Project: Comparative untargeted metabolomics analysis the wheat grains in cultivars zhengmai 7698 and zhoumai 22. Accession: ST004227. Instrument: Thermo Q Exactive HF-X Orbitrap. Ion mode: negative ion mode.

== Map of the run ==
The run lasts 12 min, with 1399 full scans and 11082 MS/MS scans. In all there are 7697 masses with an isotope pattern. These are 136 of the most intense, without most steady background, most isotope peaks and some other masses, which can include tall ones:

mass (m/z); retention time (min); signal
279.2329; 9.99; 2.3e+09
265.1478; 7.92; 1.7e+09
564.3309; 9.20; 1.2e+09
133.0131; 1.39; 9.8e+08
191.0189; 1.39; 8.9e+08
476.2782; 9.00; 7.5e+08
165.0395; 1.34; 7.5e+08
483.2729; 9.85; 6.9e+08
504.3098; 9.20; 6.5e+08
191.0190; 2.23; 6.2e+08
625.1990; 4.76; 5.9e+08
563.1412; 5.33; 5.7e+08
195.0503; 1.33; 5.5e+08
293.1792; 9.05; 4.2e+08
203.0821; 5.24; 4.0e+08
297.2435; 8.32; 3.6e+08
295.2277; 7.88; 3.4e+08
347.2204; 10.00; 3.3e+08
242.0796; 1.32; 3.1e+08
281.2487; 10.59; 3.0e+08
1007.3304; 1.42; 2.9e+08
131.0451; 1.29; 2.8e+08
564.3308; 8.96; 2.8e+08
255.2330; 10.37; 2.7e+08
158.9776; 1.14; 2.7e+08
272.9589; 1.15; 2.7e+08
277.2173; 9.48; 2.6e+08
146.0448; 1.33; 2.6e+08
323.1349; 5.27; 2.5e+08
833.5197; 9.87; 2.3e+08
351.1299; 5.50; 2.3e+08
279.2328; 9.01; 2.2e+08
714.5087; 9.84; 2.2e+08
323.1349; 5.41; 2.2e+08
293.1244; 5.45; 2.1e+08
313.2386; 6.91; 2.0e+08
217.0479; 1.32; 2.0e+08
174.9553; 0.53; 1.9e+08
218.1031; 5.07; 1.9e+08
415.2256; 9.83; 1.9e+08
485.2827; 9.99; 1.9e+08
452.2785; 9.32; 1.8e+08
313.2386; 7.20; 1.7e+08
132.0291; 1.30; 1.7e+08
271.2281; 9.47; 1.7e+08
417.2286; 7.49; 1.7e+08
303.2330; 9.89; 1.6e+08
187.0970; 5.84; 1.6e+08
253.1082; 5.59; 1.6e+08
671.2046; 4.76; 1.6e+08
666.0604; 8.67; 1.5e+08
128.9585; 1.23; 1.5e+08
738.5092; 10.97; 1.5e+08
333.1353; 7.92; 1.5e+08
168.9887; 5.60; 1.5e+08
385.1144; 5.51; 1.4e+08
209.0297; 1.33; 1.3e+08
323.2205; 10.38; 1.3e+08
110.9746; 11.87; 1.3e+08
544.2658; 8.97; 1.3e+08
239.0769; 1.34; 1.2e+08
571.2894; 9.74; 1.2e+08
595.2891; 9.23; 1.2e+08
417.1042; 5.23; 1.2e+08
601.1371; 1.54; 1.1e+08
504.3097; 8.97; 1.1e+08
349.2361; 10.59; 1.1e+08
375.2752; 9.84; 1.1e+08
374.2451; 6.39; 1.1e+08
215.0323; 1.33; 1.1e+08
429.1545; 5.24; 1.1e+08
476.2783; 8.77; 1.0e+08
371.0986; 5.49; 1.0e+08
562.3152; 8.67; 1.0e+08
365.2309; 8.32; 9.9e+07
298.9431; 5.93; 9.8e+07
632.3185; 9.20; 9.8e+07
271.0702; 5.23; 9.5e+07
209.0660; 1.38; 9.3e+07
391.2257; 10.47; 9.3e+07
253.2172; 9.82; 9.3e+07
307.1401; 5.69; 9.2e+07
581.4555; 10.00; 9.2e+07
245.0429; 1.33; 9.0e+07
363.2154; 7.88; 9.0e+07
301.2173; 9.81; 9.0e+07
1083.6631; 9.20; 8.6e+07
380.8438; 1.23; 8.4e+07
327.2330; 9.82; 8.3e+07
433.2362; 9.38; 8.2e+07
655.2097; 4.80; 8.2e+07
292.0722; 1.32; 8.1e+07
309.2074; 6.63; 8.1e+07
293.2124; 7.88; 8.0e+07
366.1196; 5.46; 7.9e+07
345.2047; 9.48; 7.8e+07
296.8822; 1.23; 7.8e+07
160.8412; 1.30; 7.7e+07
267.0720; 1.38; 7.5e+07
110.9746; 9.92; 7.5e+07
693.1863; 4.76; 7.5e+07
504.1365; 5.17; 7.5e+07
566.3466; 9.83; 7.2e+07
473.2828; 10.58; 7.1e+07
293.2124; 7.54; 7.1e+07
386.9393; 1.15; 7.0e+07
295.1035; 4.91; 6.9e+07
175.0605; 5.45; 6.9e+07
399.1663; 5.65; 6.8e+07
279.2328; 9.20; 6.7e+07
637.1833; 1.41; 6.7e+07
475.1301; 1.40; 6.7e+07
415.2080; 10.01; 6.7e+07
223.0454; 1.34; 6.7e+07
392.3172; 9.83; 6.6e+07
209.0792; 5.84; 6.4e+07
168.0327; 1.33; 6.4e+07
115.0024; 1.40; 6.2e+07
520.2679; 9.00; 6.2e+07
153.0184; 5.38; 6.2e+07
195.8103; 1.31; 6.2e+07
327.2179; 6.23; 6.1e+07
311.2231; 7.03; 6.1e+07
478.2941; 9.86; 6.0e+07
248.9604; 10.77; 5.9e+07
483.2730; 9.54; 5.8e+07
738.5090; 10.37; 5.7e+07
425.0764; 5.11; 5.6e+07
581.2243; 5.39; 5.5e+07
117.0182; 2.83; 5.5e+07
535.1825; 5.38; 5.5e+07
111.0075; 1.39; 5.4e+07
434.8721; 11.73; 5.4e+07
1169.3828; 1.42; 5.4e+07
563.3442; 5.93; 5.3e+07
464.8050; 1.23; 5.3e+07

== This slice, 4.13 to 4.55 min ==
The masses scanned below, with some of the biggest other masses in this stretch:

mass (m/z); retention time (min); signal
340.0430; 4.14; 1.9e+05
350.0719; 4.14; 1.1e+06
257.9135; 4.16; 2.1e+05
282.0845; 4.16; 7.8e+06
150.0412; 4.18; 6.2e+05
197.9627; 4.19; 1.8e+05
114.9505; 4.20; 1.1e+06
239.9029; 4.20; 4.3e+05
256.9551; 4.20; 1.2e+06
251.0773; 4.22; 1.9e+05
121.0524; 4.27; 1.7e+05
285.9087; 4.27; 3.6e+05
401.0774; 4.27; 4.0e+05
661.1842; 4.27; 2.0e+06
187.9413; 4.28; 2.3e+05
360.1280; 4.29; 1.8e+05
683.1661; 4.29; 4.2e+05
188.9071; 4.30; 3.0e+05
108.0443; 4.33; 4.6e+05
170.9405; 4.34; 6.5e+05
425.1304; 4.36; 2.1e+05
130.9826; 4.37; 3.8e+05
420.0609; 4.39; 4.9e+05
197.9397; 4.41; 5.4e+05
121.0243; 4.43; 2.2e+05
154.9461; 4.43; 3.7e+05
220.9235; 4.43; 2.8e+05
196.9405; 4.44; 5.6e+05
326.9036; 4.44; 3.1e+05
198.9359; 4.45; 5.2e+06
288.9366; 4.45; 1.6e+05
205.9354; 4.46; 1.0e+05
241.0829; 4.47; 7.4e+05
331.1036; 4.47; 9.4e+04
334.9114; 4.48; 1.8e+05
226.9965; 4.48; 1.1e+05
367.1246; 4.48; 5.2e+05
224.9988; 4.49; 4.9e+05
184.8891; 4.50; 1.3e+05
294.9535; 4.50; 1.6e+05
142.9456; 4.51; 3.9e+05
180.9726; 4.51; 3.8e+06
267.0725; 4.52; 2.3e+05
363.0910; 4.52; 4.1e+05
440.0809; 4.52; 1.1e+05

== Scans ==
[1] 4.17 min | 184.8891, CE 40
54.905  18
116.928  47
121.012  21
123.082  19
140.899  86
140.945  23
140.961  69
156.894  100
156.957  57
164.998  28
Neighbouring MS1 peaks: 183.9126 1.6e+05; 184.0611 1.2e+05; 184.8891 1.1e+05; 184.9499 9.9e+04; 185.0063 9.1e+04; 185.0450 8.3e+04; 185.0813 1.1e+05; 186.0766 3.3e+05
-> Likely inorganic or metal-containing ion. Estimated probability 0.80. The spectrum may be mixed.

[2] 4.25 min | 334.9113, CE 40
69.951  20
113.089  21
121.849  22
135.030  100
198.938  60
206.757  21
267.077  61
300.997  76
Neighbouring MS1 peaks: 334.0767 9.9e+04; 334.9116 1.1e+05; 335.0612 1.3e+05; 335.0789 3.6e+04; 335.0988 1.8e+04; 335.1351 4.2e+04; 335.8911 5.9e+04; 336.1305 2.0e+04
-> Likely inorganic or metal-containing ion. A better scan would help confirm this. Estimated probability 0.78. The spectrum may be mixed.

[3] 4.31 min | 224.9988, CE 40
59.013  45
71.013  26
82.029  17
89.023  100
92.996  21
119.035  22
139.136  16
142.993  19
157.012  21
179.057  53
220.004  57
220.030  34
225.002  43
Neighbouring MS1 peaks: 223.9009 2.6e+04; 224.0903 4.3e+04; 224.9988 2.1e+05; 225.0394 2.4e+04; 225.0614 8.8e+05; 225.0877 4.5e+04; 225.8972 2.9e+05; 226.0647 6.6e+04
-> No confident match or formula. The spectrum may be mixed.

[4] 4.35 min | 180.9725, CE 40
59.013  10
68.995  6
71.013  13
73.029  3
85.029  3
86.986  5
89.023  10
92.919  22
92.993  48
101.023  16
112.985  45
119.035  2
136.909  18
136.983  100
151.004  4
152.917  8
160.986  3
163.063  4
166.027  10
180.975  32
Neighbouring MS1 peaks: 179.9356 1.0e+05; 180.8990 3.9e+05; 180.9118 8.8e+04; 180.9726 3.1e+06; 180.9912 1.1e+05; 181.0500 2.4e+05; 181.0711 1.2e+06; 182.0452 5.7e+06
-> Likely inorganic or metal-containing ion. Estimated probability 0.80.

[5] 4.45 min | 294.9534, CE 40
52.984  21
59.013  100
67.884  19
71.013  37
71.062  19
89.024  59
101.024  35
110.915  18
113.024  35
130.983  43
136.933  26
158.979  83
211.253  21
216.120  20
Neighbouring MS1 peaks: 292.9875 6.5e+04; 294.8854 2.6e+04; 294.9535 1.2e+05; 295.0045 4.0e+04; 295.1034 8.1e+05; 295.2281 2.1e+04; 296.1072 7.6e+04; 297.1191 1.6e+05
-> Not annotated. The spectrum may be mixed.

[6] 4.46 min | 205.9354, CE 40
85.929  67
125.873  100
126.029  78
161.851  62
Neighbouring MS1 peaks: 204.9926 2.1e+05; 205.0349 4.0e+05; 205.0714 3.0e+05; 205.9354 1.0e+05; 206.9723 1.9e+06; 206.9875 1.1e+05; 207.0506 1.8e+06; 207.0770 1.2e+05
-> Likely inorganic or metal-containing ion. Estimated probability 0.80.

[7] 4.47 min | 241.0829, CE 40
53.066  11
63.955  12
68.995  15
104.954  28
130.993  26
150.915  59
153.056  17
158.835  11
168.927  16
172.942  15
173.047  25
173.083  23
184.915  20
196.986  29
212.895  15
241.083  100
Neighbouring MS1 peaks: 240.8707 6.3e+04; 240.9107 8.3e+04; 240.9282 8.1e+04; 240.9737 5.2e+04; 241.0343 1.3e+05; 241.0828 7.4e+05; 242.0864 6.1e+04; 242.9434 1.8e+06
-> Likely inorganic or metal-containing ion. A better scan would help confirm this. Estimated probability 0.78.

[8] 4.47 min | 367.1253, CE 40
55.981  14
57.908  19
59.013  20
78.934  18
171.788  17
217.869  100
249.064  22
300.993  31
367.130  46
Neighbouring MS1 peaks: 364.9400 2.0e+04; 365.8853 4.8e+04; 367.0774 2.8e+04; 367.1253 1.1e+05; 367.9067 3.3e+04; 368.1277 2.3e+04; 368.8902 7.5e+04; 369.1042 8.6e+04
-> Ion formula probably C14H23O11-. A better scan would help confirm this. Some main peaks are unassigned, so the spectrum may be mixed.

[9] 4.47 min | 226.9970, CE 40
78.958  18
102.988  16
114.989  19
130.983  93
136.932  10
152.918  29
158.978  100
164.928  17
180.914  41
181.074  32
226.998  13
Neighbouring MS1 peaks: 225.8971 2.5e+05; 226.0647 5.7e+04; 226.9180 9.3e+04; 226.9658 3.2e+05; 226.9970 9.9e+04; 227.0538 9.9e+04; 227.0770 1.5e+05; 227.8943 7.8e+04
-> Likely inorganic or metal-containing ion. Estimated probability 0.80. The spectrum may be mixed.

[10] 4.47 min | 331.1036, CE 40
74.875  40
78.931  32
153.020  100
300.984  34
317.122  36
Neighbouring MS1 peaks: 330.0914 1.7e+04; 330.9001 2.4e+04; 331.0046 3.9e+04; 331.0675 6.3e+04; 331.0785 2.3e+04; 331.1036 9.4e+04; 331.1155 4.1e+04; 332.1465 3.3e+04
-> The ion is C14H19O9-. A better scan would help confirm this. Some main peaks are unassigned, so the spectrum may be mixed. The spectrum may be mixed.

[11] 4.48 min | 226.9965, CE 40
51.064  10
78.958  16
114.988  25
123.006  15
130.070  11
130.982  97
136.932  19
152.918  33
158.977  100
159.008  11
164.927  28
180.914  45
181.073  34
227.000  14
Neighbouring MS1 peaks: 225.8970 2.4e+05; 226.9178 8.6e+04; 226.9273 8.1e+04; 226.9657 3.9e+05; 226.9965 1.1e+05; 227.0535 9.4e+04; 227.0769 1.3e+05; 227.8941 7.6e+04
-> Likely inorganic or metal-containing ion. Estimated probability 0.80. The spectrum may be mixed.

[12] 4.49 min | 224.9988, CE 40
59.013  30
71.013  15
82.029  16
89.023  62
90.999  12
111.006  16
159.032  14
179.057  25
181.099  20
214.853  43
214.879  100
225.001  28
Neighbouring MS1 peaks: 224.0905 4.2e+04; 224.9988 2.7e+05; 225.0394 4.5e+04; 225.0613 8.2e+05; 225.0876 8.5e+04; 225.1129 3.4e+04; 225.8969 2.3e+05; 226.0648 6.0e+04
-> No confident match or formula. The spectrum may be mixed.

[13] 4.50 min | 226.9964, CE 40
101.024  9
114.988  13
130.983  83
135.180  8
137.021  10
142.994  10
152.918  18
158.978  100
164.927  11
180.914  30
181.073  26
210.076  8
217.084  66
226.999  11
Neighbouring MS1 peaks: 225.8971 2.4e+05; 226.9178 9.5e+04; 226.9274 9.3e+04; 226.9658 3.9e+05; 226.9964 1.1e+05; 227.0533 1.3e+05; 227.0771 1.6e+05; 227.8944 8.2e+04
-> Likely inorganic or metal-containing ion. Estimated probability 0.80. The spectrum may be mixed.

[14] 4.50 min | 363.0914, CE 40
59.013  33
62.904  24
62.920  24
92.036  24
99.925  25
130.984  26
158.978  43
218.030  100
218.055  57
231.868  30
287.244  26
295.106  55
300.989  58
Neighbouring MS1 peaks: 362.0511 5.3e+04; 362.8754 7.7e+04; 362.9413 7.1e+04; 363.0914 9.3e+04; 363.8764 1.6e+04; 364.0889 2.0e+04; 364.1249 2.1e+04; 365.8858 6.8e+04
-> Ion formula probably C12H20NaO11-. Another ion of the same compound would help confirm this. Some main peaks are unassigned, so the spectrum may be mixed. The spectrum may be mixed.

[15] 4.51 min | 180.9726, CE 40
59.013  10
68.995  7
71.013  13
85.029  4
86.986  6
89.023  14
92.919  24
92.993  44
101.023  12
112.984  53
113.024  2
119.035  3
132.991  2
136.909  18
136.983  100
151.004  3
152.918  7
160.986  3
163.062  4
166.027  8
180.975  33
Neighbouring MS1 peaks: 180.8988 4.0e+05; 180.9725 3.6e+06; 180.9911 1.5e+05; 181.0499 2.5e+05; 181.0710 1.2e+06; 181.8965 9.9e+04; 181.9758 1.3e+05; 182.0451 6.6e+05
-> Likely inorganic or metal-containing ion. Estimated probability 0.80.

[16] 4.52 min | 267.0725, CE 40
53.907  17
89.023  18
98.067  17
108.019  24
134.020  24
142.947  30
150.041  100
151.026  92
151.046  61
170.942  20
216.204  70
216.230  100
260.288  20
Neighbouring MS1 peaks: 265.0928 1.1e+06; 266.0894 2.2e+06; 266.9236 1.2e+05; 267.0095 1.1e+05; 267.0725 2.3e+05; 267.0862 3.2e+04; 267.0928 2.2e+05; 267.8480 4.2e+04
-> Ion formula probably C10H11N4O5-. A better scan would help confirm this. The spectrum may be mixed.

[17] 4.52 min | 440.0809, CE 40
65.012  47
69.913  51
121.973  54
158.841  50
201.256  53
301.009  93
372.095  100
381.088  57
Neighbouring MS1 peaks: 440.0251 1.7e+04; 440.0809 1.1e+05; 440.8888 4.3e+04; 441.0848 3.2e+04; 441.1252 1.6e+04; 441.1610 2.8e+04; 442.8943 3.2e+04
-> Ion formula probably C16H19NNaO12-. Another ion of the same compound would help confirm this.

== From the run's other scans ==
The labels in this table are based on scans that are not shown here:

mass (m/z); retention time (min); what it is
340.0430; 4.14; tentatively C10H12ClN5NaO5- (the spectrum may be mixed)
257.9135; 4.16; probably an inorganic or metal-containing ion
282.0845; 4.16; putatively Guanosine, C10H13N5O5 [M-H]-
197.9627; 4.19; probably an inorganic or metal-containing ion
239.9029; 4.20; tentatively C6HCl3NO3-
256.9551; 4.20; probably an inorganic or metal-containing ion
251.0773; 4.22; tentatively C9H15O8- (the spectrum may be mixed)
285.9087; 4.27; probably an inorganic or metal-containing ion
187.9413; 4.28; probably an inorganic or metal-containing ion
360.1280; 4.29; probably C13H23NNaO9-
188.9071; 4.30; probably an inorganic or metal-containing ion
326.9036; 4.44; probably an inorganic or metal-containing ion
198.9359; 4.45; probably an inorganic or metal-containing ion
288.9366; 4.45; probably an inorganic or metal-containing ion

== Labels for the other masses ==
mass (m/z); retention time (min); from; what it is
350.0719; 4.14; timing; probably [M-H+HCOONa]- of the molecule that gives 282.0845 (putatively Guanosine)
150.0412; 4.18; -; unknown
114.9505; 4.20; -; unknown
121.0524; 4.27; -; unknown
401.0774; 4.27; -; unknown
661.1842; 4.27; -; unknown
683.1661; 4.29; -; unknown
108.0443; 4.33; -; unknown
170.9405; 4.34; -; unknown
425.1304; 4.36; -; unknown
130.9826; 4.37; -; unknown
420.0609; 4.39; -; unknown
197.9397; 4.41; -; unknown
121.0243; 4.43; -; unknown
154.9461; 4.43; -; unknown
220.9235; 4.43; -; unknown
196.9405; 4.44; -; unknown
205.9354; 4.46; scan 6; probably an inorganic or metal-containing ion
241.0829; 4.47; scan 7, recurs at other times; probably an inorganic or metal-containing ion (perhaps background, or a peak's tail)
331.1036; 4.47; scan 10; probably C14H19O9- (the spectrum may be mixed)
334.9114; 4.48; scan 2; probably an inorganic or metal-containing ion
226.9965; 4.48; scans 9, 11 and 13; probably an inorganic or metal-containing ion
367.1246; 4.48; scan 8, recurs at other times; tentatively C14H23O11- (the spectrum may be mixed) (perhaps background, or a peak's tail)
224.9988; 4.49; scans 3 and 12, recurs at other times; unknown (perhaps background, or a peak's tail)
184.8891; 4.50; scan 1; probably an inorganic or metal-containing ion
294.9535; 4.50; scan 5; unknown
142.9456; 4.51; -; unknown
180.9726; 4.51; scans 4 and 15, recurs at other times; probably an inorganic or metal-containing ion (perhaps background, or a peak's tail)
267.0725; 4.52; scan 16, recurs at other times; tentatively C10H11N4O5- (the spectrum may be mixed) (perhaps background, or a peak's tail)
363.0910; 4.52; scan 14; tentatively C12H20NaO11- (the spectrum may be mixed)
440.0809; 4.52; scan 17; tentatively C16H19NNaO12-

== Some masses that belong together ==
- At 4.16 min, 2 masses probably come from one molecule, putatively Guanosine (C10H13N5O5): 282.0845 [M-H]- and 350.0719 [M-H+HCOONa]-.